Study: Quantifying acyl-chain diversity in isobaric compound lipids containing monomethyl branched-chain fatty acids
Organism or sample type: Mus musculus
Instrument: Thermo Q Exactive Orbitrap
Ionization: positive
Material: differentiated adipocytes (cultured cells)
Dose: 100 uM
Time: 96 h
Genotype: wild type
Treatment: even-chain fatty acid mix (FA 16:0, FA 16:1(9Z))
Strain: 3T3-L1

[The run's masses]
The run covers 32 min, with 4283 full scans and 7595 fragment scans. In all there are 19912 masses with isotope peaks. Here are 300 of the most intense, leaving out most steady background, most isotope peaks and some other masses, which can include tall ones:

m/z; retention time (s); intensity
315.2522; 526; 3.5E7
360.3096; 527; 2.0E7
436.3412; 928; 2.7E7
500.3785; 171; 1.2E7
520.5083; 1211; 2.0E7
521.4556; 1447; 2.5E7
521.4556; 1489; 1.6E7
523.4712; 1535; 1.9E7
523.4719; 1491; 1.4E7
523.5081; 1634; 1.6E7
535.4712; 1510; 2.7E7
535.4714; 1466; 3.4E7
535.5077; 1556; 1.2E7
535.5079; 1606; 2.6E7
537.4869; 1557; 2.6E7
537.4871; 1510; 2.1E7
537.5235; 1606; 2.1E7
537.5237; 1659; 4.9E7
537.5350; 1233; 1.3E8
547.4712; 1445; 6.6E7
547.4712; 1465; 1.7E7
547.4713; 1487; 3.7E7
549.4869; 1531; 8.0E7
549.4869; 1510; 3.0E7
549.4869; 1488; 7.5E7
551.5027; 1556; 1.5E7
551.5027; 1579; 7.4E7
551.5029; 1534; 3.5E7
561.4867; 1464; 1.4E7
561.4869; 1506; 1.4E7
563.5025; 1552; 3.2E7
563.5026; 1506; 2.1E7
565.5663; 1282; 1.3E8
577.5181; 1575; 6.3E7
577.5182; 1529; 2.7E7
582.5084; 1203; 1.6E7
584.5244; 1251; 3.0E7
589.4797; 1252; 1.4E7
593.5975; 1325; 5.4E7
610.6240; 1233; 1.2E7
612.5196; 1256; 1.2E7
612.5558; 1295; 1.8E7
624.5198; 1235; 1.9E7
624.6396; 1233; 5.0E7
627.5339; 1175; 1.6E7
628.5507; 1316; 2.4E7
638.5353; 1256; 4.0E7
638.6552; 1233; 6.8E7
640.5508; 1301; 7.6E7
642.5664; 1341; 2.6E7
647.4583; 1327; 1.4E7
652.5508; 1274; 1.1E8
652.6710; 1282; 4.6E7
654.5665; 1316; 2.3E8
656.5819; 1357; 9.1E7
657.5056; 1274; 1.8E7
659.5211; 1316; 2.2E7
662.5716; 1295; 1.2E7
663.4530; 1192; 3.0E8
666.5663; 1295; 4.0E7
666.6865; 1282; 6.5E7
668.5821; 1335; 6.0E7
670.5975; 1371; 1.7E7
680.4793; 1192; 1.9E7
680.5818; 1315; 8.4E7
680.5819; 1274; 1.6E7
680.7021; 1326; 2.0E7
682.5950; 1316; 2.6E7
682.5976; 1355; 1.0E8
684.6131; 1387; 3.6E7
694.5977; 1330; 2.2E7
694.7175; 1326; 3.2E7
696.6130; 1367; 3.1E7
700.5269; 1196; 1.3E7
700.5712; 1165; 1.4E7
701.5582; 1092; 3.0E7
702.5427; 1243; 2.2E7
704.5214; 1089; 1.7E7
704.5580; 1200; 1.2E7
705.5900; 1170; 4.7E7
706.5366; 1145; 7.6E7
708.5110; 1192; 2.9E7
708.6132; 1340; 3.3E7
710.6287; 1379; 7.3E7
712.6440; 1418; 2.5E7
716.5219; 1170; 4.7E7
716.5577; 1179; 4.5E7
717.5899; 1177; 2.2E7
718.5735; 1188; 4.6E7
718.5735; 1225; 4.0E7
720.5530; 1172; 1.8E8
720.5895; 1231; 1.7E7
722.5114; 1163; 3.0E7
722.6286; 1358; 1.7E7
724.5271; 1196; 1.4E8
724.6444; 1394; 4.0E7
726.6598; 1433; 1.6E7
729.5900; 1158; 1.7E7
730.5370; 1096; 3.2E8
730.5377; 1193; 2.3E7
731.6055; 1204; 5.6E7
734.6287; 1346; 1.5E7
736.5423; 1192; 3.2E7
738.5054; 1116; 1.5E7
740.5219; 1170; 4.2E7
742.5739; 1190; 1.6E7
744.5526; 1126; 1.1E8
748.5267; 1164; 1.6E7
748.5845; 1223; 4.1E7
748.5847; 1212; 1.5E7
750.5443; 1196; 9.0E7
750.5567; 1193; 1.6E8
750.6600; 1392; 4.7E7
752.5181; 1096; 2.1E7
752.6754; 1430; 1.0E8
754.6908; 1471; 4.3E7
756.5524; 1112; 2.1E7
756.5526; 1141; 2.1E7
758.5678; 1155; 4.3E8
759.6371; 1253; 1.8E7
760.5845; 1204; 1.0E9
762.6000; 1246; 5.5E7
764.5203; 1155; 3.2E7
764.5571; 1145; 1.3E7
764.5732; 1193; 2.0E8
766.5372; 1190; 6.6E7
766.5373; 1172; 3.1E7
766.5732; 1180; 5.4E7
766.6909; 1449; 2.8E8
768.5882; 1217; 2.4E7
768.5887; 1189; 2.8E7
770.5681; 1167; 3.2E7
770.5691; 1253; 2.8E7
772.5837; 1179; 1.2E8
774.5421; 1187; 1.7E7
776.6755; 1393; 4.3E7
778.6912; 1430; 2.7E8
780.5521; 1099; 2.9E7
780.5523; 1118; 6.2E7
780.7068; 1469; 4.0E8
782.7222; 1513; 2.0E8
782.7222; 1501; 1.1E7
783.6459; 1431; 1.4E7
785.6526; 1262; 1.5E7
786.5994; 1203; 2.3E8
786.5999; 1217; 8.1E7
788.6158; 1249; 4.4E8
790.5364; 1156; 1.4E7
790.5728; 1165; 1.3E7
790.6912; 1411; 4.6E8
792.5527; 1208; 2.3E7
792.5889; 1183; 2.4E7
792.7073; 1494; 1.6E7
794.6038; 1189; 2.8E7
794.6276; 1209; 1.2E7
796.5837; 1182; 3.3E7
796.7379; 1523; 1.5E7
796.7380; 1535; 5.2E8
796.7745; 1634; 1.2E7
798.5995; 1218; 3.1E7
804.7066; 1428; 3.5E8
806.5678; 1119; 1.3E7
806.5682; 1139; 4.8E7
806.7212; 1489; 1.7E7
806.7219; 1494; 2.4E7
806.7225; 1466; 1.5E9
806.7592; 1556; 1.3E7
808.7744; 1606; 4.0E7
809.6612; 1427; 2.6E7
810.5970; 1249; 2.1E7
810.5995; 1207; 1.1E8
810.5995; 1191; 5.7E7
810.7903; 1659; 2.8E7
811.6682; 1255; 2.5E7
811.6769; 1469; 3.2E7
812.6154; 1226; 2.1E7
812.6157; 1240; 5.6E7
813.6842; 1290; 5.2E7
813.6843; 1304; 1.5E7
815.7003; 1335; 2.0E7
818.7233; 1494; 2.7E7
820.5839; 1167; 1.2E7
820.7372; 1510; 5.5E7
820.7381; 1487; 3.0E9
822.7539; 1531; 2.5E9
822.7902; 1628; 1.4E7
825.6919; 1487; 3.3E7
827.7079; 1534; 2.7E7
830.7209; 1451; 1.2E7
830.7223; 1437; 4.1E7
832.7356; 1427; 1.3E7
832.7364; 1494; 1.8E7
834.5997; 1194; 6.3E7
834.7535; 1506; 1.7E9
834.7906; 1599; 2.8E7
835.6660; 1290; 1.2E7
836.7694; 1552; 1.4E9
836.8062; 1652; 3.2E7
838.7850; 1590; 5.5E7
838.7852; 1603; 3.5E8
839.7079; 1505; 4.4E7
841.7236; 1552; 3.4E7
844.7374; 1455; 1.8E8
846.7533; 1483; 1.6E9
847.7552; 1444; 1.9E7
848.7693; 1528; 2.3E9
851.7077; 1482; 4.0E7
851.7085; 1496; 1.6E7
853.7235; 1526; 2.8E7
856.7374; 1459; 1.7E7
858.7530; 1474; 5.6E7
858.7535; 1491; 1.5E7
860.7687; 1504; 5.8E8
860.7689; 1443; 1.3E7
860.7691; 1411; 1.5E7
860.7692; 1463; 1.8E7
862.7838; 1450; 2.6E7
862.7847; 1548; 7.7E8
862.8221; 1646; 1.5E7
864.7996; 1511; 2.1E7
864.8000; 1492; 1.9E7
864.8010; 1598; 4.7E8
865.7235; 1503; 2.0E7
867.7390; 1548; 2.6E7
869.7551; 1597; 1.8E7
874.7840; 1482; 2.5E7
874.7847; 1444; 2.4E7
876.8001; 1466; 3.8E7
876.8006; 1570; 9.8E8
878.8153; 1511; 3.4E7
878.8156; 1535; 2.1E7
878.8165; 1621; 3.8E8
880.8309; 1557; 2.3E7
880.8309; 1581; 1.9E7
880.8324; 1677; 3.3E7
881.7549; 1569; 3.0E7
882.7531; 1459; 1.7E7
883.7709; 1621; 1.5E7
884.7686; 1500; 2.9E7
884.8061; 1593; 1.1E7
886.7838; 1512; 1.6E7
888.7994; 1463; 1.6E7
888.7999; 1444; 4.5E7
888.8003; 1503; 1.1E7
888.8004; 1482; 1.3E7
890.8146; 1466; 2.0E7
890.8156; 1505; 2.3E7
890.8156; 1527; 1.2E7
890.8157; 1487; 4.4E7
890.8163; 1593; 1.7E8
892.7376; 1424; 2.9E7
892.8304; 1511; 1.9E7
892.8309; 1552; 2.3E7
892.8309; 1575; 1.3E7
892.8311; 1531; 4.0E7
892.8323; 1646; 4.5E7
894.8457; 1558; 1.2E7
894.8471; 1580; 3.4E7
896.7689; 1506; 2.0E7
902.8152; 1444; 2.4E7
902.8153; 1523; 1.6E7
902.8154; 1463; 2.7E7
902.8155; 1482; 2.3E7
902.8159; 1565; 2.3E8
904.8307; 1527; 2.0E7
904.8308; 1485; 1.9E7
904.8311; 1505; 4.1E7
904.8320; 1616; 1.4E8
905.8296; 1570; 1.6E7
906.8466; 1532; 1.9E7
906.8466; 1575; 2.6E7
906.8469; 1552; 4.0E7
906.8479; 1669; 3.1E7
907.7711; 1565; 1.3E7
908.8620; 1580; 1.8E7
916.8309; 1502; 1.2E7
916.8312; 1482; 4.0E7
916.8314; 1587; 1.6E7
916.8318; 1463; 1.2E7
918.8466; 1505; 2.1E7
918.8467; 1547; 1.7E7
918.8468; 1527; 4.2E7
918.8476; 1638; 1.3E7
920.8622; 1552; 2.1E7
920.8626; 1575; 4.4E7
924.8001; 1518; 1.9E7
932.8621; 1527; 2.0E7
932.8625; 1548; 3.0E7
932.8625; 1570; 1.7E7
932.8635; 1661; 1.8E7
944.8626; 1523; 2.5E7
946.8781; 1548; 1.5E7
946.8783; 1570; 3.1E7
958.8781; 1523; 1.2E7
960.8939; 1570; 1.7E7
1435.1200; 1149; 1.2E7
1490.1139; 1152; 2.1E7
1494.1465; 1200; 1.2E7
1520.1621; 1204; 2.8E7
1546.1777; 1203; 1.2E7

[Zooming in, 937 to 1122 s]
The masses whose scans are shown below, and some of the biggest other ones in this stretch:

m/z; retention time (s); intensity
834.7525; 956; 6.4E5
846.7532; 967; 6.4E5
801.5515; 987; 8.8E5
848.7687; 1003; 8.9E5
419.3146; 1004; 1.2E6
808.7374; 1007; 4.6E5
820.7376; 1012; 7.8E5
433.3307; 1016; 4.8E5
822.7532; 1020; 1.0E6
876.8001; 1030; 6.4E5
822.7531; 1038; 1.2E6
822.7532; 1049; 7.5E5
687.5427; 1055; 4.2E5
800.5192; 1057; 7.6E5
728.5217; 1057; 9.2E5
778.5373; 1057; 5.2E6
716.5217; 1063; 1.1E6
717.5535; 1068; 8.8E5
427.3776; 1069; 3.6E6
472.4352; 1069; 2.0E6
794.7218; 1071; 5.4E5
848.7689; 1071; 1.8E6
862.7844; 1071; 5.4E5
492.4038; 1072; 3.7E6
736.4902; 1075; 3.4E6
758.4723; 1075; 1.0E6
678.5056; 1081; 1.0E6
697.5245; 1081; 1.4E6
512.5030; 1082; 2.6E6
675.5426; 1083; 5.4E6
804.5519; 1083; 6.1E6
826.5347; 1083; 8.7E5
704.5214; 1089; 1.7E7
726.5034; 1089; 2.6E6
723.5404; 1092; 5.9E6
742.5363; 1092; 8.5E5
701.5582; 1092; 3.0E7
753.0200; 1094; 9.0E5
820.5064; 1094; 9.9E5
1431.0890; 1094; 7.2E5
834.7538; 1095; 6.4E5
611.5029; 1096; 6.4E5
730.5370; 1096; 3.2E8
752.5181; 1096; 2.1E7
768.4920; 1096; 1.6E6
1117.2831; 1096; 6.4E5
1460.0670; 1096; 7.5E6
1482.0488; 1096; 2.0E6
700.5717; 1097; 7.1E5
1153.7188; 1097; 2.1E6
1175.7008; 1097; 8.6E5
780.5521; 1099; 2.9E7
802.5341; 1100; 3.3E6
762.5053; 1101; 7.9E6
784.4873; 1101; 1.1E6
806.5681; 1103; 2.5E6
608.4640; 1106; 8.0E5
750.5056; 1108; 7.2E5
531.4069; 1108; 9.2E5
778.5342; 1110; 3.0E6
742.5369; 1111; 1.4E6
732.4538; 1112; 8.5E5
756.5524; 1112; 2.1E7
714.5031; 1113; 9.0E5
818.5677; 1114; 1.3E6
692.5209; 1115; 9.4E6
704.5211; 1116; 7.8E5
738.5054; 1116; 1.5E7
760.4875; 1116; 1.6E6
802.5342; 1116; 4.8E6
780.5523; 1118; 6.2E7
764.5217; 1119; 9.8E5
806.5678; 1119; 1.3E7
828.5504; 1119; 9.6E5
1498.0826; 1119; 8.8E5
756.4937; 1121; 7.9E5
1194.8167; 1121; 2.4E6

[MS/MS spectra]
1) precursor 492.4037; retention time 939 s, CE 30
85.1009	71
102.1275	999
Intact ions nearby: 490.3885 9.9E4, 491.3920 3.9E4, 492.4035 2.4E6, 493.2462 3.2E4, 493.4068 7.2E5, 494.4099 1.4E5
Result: Ion formula probably C30H54NO4+. Confidence 0.81.
Peak formulas, by exact mass: 85.1009 = C6H13+

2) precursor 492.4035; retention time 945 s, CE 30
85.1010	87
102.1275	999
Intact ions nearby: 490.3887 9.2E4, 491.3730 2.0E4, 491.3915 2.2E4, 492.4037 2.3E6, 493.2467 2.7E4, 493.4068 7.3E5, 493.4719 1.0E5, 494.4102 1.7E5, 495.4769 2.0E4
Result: Ion formula probably C30H54NO4+. Confidence 0.81.
Peak formulas, by exact mass: 85.1010 = C6H13+

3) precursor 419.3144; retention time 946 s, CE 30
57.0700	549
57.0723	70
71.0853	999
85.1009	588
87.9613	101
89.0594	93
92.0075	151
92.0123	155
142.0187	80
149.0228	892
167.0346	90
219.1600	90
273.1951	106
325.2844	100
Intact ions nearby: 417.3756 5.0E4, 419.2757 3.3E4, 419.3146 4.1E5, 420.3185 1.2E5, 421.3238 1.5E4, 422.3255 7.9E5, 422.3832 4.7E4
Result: C26H43O4+; most likely C26H42O4 as [M+H]+. No structure assigned. Confidence 0.95. Likely class: Benzene and substituted derivatives.
Peak formulas, by exact mass: 57.0700 = C4H9+; 71.0853 = C5H11+; 85.1009 = C6H13+; 149.0228 = C8H5O3+

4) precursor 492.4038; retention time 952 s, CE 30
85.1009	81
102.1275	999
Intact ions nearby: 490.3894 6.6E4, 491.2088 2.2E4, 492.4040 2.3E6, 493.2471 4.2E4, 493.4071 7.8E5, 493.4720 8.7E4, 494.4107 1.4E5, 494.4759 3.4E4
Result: Ion formula probably C30H54NO4+. Confidence 0.81.
Peak formulas, by exact mass: 85.1009 = C6H13+

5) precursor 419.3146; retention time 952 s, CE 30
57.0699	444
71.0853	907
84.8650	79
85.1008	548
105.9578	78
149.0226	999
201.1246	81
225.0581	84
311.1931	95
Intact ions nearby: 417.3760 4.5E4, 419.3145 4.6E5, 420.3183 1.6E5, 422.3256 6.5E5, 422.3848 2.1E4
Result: C26H43O4+; most likely C26H42O4 as [M+H]+. No structure assigned. Confidence 0.97. Likely class: Benzene and substituted derivatives.
Peak formulas, by exact mass: 57.0699 = C4H9+; 71.0853 = C5H11+; 85.1008 = C6H13+; 149.0226 = C8H5O3+

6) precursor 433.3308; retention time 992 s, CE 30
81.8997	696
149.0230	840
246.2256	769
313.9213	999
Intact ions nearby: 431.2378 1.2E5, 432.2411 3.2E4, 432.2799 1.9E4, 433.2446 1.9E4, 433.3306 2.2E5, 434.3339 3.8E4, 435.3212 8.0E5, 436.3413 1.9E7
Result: Ion formula probably C27H45O4+. Some main peaks are unassigned, so the spectrum may be mixed.

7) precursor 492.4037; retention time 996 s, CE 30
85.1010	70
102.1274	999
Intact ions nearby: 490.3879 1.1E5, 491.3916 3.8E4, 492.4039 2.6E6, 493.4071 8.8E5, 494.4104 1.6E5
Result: Ion formula probably C30H54NO4+. Confidence 0.81.
Peak formulas, by exact mass: 85.1010 = C6H13+

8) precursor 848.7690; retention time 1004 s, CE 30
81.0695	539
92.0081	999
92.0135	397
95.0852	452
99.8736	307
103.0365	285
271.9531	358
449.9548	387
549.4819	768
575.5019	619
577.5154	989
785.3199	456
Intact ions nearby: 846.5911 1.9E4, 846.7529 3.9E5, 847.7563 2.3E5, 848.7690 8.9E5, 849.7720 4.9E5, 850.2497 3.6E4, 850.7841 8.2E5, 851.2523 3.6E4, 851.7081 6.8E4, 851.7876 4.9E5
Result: Ion formula C53H102NO6+; adduct and structure open. Some main peaks are unassigned, so the spectrum may be mixed.

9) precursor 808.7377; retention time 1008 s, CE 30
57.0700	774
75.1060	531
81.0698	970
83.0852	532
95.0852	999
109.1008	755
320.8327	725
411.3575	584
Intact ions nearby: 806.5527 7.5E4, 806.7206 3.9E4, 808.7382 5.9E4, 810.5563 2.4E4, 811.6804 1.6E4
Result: Ion formula probably C50H98NO6+.
Peak formulas, by exact mass: 57.0700 = C4H9+; 81.0698 = C6H9+; 83.0852 = C6H11+; 95.0852 = C7H11+; 109.1008 = C8H13+

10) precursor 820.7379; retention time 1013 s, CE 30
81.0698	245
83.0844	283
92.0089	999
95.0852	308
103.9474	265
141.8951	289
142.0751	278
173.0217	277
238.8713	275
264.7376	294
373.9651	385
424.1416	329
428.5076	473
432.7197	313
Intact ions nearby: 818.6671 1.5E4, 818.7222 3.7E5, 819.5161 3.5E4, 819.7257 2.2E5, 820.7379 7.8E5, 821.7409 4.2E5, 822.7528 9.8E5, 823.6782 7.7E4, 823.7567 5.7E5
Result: Ion formula probably C51H98NO6+. Some main peaks are unassigned, so the spectrum may be mixed.

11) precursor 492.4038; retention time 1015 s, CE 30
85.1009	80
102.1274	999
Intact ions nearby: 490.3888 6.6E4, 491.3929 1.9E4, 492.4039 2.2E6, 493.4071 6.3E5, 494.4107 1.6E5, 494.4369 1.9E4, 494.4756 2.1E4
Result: Ion formula probably C30H54NO4+. Confidence 0.81.
Peak formulas, by exact mass: 85.1009 = C6H13+

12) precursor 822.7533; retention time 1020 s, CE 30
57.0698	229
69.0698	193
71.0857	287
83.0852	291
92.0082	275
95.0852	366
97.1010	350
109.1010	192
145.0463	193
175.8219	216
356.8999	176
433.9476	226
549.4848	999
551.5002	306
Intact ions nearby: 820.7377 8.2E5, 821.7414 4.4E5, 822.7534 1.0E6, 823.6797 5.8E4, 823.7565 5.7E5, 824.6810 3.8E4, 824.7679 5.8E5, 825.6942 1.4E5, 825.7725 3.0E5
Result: Level 3: TG 48:1 | C51H96O6 | [M+NH4]+.
Peak formulas, by exact mass: 57.0698 = C4H9+; 69.0698 = C5H9+; 71.0857 = C5H11+; 83.0852 = C6H11+; 95.0852 = C7H11+; 97.1010 = C7H13+; 109.1010 = C8H13+; 549.4848 = C35H65O4+; 551.5002 = C35H67O4+

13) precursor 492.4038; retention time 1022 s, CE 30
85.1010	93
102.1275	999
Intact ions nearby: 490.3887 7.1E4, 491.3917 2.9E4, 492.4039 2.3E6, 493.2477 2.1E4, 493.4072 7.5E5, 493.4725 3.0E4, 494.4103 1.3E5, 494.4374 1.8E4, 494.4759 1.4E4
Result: Ion formula probably C30H54NO4+. Confidence 0.81.
Peak formulas, by exact mass: 85.1010 = C6H13+

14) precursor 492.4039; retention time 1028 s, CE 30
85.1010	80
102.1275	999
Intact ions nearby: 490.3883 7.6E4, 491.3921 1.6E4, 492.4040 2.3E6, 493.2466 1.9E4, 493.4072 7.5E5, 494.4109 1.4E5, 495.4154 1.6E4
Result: Ion formula probably C30H54NO4+. Confidence 0.81.
Peak formulas, by exact mass: 85.1010 = C6H13+

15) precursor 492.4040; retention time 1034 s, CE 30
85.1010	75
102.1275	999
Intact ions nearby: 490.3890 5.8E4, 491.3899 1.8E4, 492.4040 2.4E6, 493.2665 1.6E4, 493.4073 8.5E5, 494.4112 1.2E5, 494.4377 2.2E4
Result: Ion formula probably C30H54NO4+. Confidence 0.81.
Peak formulas, by exact mass: 85.1010 = C6H13+

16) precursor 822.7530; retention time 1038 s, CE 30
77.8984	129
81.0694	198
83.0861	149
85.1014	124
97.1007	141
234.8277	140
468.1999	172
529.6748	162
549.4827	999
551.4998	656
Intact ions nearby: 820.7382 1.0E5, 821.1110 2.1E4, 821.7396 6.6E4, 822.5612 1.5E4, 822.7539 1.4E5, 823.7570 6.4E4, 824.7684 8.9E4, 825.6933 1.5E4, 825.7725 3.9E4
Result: Level 3: TG 48:1 | C51H96O6 | [M+NH4]+.
Peak formulas, by exact mass: 81.0694 = C6H9+; 83.0861 = C6H11+; 85.1014 = C6H13+; 97.1007 = C7H13+; 551.4998 = C35H67O4+

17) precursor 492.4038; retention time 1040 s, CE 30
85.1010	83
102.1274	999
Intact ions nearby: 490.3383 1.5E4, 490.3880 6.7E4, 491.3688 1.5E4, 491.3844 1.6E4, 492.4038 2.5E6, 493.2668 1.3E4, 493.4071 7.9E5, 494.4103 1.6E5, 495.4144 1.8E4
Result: Ion formula probably C30H54NO4+. Confidence 0.81.
Peak formulas, by exact mass: 85.1010 = C6H13+

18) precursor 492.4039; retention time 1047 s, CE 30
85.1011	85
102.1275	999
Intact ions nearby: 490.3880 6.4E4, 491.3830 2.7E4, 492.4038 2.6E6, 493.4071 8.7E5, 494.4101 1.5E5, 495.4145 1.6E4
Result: Ion formula probably C30H54NO4+. Confidence 0.81.
Peak formulas, by exact mass: 85.1011 = C6H13+

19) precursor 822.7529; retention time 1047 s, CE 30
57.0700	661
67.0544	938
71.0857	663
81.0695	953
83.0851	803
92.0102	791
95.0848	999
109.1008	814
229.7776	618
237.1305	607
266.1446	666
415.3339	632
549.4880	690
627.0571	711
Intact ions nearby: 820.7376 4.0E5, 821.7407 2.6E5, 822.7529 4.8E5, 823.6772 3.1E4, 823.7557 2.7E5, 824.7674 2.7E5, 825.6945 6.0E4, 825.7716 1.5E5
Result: Ion formula probably C51H100NO6+.
Peak formulas, by exact mass: 57.0700 = C4H9+; 67.0544 = C5H7+; 71.0857 = C5H11+; 81.0695 = C6H9+; 83.0851 = C6H11+; 95.0848 = C7H11+; 109.1008 = C8H13+; 415.3339 = C31H43+; 549.4880 = C35H65O4+

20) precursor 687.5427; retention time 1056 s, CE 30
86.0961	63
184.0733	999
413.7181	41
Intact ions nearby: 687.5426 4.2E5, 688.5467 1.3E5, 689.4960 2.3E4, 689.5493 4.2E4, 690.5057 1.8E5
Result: Likely the lipid SM 33:2;O2 (C38H75N2O6P, [M+H]+). Confidence 0.85.
Peak formulas, by exact mass: 86.0961 = C5H12N+; 184.0733 = C5H15NO4P+

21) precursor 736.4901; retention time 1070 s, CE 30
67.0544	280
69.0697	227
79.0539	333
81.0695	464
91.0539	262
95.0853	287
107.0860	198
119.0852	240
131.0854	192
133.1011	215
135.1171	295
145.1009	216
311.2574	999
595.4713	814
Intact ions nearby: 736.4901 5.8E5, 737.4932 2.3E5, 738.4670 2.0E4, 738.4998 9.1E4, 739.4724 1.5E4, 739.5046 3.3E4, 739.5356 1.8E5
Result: PE 36:6, C41H70NO8P, [M+H]+; phosphatidylethanolamine by its class-specific fragments. Sum composition; the individual chains are not resolved.
Peak formulas, by exact mass: 67.0544 = C5H7+; 69.0697 = C5H9+; 79.0539 = C6H7+; 81.0695 = C6H9+; 91.0539 = C7H7+; 95.0853 = C7H11+; 107.0860 = C8H11+; 119.0852 = C9H11+; 131.0854 = C10H11+; 133.1011 = C10H13+; 135.1171 = C10H15+; 145.1009 = C11H13+; 311.2574 = C19H35O3+; 595.4713 = C39H63O4+

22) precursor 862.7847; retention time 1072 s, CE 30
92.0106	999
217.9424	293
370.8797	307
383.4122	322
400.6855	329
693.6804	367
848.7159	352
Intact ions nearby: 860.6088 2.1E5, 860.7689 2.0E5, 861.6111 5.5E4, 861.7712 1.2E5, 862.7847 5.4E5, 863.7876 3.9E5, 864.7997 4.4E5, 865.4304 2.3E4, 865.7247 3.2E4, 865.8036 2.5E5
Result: Ion formula probably C54H104NO6+.

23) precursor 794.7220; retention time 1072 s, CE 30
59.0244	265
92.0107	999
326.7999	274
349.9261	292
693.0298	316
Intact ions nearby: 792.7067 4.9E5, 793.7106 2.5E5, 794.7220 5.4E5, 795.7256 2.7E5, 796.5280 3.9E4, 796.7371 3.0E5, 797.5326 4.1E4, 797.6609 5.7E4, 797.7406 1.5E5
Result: Ion formula probably C49H96NO6+. A better scan would help confirm this. Some main peaks are unassigned, so the spectrum may be mixed.

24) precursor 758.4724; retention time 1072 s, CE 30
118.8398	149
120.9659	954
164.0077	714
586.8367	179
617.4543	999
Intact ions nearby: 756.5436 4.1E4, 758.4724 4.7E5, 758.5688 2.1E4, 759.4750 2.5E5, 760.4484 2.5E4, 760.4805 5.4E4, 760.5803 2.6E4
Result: Comes out with scan 21, and together they fit one molecule, C41H70NO8P, as [M+H]+ there and [M+Na]+ here. The ion is then C41H70NNaO8P+.
Peak formulas, by exact mass: 164.0077 = C2H8NNaO4P+

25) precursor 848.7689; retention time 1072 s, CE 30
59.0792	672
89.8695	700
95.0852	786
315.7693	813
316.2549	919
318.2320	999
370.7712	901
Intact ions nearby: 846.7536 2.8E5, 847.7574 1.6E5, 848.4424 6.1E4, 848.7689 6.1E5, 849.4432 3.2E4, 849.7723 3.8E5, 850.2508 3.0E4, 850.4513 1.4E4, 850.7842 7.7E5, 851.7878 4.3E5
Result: Ion formula probably C53H102NO6+. Some main peaks are unassigned, so the spectrum may be mixed.

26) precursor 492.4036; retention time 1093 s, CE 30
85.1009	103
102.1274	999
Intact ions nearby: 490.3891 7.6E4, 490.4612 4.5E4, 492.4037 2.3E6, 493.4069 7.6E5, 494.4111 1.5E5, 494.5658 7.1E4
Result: Ion formula probably C30H54NO4+. Confidence 0.81.
Peak formulas, by exact mass: 85.1009 = C6H13+

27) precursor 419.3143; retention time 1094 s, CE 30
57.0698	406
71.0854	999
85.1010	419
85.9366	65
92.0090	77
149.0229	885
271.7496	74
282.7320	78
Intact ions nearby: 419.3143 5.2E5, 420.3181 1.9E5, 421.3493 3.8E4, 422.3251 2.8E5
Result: C26H43O4+; most likely C26H42O4 as [M+H]+. No structure assigned. Confidence 0.97. Likely class: Benzene and substituted derivatives.
Peak formulas, by exact mass: 57.0698 = C4H9+; 71.0854 = C5H11+; 85.1010 = C6H13+; 149.0229 = C8H5O3+

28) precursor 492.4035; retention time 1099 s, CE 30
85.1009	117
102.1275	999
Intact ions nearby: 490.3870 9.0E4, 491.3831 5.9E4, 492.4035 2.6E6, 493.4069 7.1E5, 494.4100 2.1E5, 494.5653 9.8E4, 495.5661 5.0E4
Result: Ion formula probably C30H54NO4+. Confidence 0.81.
Peak formulas, by exact mass: 85.1009 = C6H13+

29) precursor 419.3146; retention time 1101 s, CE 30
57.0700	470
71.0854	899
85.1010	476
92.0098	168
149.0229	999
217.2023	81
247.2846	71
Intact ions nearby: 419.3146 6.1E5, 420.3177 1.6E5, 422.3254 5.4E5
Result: C26H43O4+; most likely C26H42O4 as [M+H]+. No structure assigned. Confidence 0.97. Likely class: Benzene and substituted derivatives.
Peak formulas, by exact mass: 57.0700 = C4H9+; 71.0854 = C5H11+; 85.1010 = C6H13+; 149.0229 = C8H5O3+

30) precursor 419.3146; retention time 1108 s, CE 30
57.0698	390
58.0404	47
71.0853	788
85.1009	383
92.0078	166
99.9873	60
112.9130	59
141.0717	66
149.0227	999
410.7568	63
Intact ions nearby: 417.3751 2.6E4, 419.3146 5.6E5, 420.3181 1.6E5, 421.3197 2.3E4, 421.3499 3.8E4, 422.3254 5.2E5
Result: C26H43O4+; most likely C26H42O4 as [M+H]+. No structure assigned. Confidence 0.97.
Peak formulas, by exact mass: 57.0698 = C4H9+; 71.0853 = C5H11+; 85.1009 = C6H13+; 149.0227 = C8H5O3+

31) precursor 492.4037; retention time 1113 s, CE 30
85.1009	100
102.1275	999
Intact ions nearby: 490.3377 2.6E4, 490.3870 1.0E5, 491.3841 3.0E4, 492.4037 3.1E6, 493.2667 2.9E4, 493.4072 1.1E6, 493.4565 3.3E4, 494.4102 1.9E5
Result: Ion formula probably C30H54NO4+. Confidence 0.81.
Peak formulas, by exact mass: 85.1009 = C6H13+

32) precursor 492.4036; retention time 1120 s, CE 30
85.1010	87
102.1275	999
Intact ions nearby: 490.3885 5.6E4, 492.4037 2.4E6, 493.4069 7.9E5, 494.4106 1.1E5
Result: Ion formula probably C30H54NO4+. Confidence 0.81.
Peak formulas, by exact mass: 85.1010 = C6H13+

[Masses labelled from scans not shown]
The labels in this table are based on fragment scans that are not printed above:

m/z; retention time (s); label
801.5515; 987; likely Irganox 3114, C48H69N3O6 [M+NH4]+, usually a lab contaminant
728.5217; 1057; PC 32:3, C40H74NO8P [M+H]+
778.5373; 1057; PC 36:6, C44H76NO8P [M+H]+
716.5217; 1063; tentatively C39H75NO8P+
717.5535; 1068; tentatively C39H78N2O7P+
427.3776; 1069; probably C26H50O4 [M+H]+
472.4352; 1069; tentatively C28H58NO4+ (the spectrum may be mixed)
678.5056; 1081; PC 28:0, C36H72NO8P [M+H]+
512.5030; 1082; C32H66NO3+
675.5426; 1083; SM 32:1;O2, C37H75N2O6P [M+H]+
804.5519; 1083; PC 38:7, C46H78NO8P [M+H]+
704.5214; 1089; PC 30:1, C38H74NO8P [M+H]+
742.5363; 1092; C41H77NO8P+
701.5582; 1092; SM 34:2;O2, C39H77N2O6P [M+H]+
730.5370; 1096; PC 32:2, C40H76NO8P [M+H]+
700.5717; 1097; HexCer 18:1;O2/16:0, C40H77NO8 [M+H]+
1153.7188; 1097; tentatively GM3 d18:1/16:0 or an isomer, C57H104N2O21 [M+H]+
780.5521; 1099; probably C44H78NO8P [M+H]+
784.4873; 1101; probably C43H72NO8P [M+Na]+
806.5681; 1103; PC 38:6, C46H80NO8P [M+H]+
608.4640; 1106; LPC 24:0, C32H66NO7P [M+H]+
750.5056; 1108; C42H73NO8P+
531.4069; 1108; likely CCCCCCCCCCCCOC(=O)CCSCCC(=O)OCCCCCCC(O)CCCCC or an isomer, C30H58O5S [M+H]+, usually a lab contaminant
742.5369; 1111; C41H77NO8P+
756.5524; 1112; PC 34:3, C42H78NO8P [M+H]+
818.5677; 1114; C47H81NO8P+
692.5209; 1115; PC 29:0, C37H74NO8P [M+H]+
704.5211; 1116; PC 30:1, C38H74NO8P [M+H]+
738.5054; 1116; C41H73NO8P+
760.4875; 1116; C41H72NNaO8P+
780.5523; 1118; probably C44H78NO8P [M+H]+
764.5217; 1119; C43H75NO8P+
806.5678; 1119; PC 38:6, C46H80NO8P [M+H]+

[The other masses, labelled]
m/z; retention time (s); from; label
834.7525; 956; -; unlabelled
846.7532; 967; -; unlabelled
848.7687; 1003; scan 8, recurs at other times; probably C53H102NO6+ (the spectrum may be mixed) (perhaps background, or a peak's tail)
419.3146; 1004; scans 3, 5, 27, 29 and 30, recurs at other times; probably C26H42O4 [M+H]+ (perhaps background, or a peak's tail)
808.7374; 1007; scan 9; tentatively C50H98NO6+
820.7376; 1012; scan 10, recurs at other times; tentatively C51H98NO6+ (the spectrum may be mixed) (perhaps background, or a peak's tail)
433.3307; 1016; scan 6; tentatively C27H45O4+ (the spectrum may be mixed)
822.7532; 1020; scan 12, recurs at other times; TG 48:1, C51H96O6 [M+NH4]+ (perhaps background, or a peak's tail)
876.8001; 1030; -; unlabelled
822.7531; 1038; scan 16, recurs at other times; TG 48:1, C51H96O6 [M+NH4]+ (perhaps background, or a peak's tail)
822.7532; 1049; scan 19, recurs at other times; tentatively C51H100NO6+ (perhaps background, or a peak's tail)
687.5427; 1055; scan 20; likely SM 33:2;O2, C38H75N2O6P [M+H]+
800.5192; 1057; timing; probably [M+Na]+ of the molecule that gives 778.5373 (PC 36:6)
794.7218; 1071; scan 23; tentatively C49H96NO6+ (the spectrum may be mixed)
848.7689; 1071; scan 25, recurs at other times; tentatively C53H102NO6+ (the spectrum may be mixed) (perhaps background, or a peak's tail)
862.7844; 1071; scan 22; tentatively C54H104NO6+
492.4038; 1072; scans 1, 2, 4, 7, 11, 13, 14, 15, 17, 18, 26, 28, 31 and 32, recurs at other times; tentatively C30H54NO4+ (perhaps background, or a peak's tail)
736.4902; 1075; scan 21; PE 36:6, C41H70NO8P [M+H]+
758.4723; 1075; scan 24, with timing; probably [M+Na]+ of the molecule that gives 736.4902 (PE 36:6)
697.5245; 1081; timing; probably [M+Na]+ of the molecule that gives 675.5426 (SM 32:1;O2)
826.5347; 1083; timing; probably [M+Na]+ of the molecule that gives 804.5519 (PC 38:7)
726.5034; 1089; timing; probably [M+Na]+ of the molecule that gives 704.5214 (PC 30:1)
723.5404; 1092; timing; probably [M+Na]+ of the molecule that gives 701.5582 (SM 34:2;O2)
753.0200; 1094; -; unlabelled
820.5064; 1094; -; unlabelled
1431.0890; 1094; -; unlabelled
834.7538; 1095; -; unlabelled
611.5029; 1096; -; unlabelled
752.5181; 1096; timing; probably [M+Na]+ of the molecule that gives 730.5370 (PC 32:2)
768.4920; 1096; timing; probably [M+K]+ of the molecule that gives 730.5370 (PC 32:2)
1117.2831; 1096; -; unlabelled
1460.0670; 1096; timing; probably [2M+H]+ of the molecule that gives 730.5370 (PC 32:2)
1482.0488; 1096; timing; probably [2M+Na]+ of the molecule that gives 730.5370 (PC 32:2)
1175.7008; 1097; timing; probably [M+Na]+ of the molecule that gives 1153.7188 (tentatively GM3 d18:1/16:0 or an isomer)
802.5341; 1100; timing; probably [M+Na]+ of the molecule that gives 780.5521 (C44H78NO8P)
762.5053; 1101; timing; probably [M+H]+ of the molecule that gives 784.4873 (C43H72NO8P)
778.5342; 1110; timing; probably [M+Na]+ of the molecule that gives 756.5524 (PC 34:3)
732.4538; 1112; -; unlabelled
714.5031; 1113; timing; probably [M+Na]+ of the molecule that gives 692.5209 (PC 29:0)
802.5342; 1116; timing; probably [M+Na]+ of the molecule that gives 780.5523 (C44H78NO8P)
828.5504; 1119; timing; probably [M+Na]+ of the molecule that gives 806.5678 (PC 38:6)
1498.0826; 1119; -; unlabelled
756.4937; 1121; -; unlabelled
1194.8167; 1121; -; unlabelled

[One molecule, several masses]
- At 1057 s, 2 masses probably come from one molecule, PC 36:6 (C44H76NO8P): 778.5373 [M+H]+ and 800.5192 [M+Na]+.
- At 1075 s, 2 masses probably come from one molecule, PE 36:6 (C41H70NO8P): 736.4902 [M+H]+ and 758.4723 [M+Na]+.
- At 1083 s, 2 masses probably come from one molecule, SM 32:1;O2 (C37H75N2O6P): 675.5426 [M+H]+ and 697.5245 [M+Na]+.
- At 1083 s, 2 masses probably come from one molecule, PC 38:7 (C46H78NO8P): 804.5519 [M+H]+ and 826.5347 [M+Na]+.
- At 1089 s, 2 masses probably come from one molecule, PC 30:1 (C38H74NO8P): 704.5214 [M+H]+ and 726.5034 [M+Na]+.
- At 1092 s, 2 masses probably come from one molecule, SM 34:2;O2 (C39H77N2O6P): 701.5582 [M+H]+ and 723.5404 [M+Na]+.
- At 1096 s, 5 masses probably come from one molecule, PC 32:2 (C40H76NO8P): 730.5370 [M+H]+, 752.5181 [M+Na]+, 768.4920 [M+K]+, 1460.0670 [2M+H]+ and 1482.0488 [2M+Na]+.
- At 1097 s, 2 masses probably come from one molecule, tentatively GM3 d18:1/16:0 or an isomer (C57H104N2O21): 1153.7188 [M+H]+ and 1175.7008 [M+Na]+.
- At 1099 s, 2 masses probably come from one molecule, C44H78NO8P: 780.5521 [M+H]+ and 802.5341 [M+Na]+.
- At 1101 s, 2 masses probably come from one molecule, C43H72NO8P: 784.4873 [M+Na]+ and 762.5053 [M+H]+.
- At 1112 s, 2 masses probably come from one molecule, PC 34:3 (C42H78NO8P): 756.5524 [M+H]+ and 778.5342 [M+Na]+.
- At 1115 s, 2 masses probably come from one molecule, PC 29:0 (C37H74NO8P): 692.5209 [M+H]+ and 714.5031 [M+Na]+.
- At 1118 s, 2 masses probably come from one molecule, C44H78NO8P: 780.5523 [M+H]+ and 802.5342 [M+Na]+.
- At 1119 s, 2 masses probably come from one molecule, PC 38:6 (C46H80NO8P): 806.5678 [M+H]+ and 828.5504 [M+Na]+.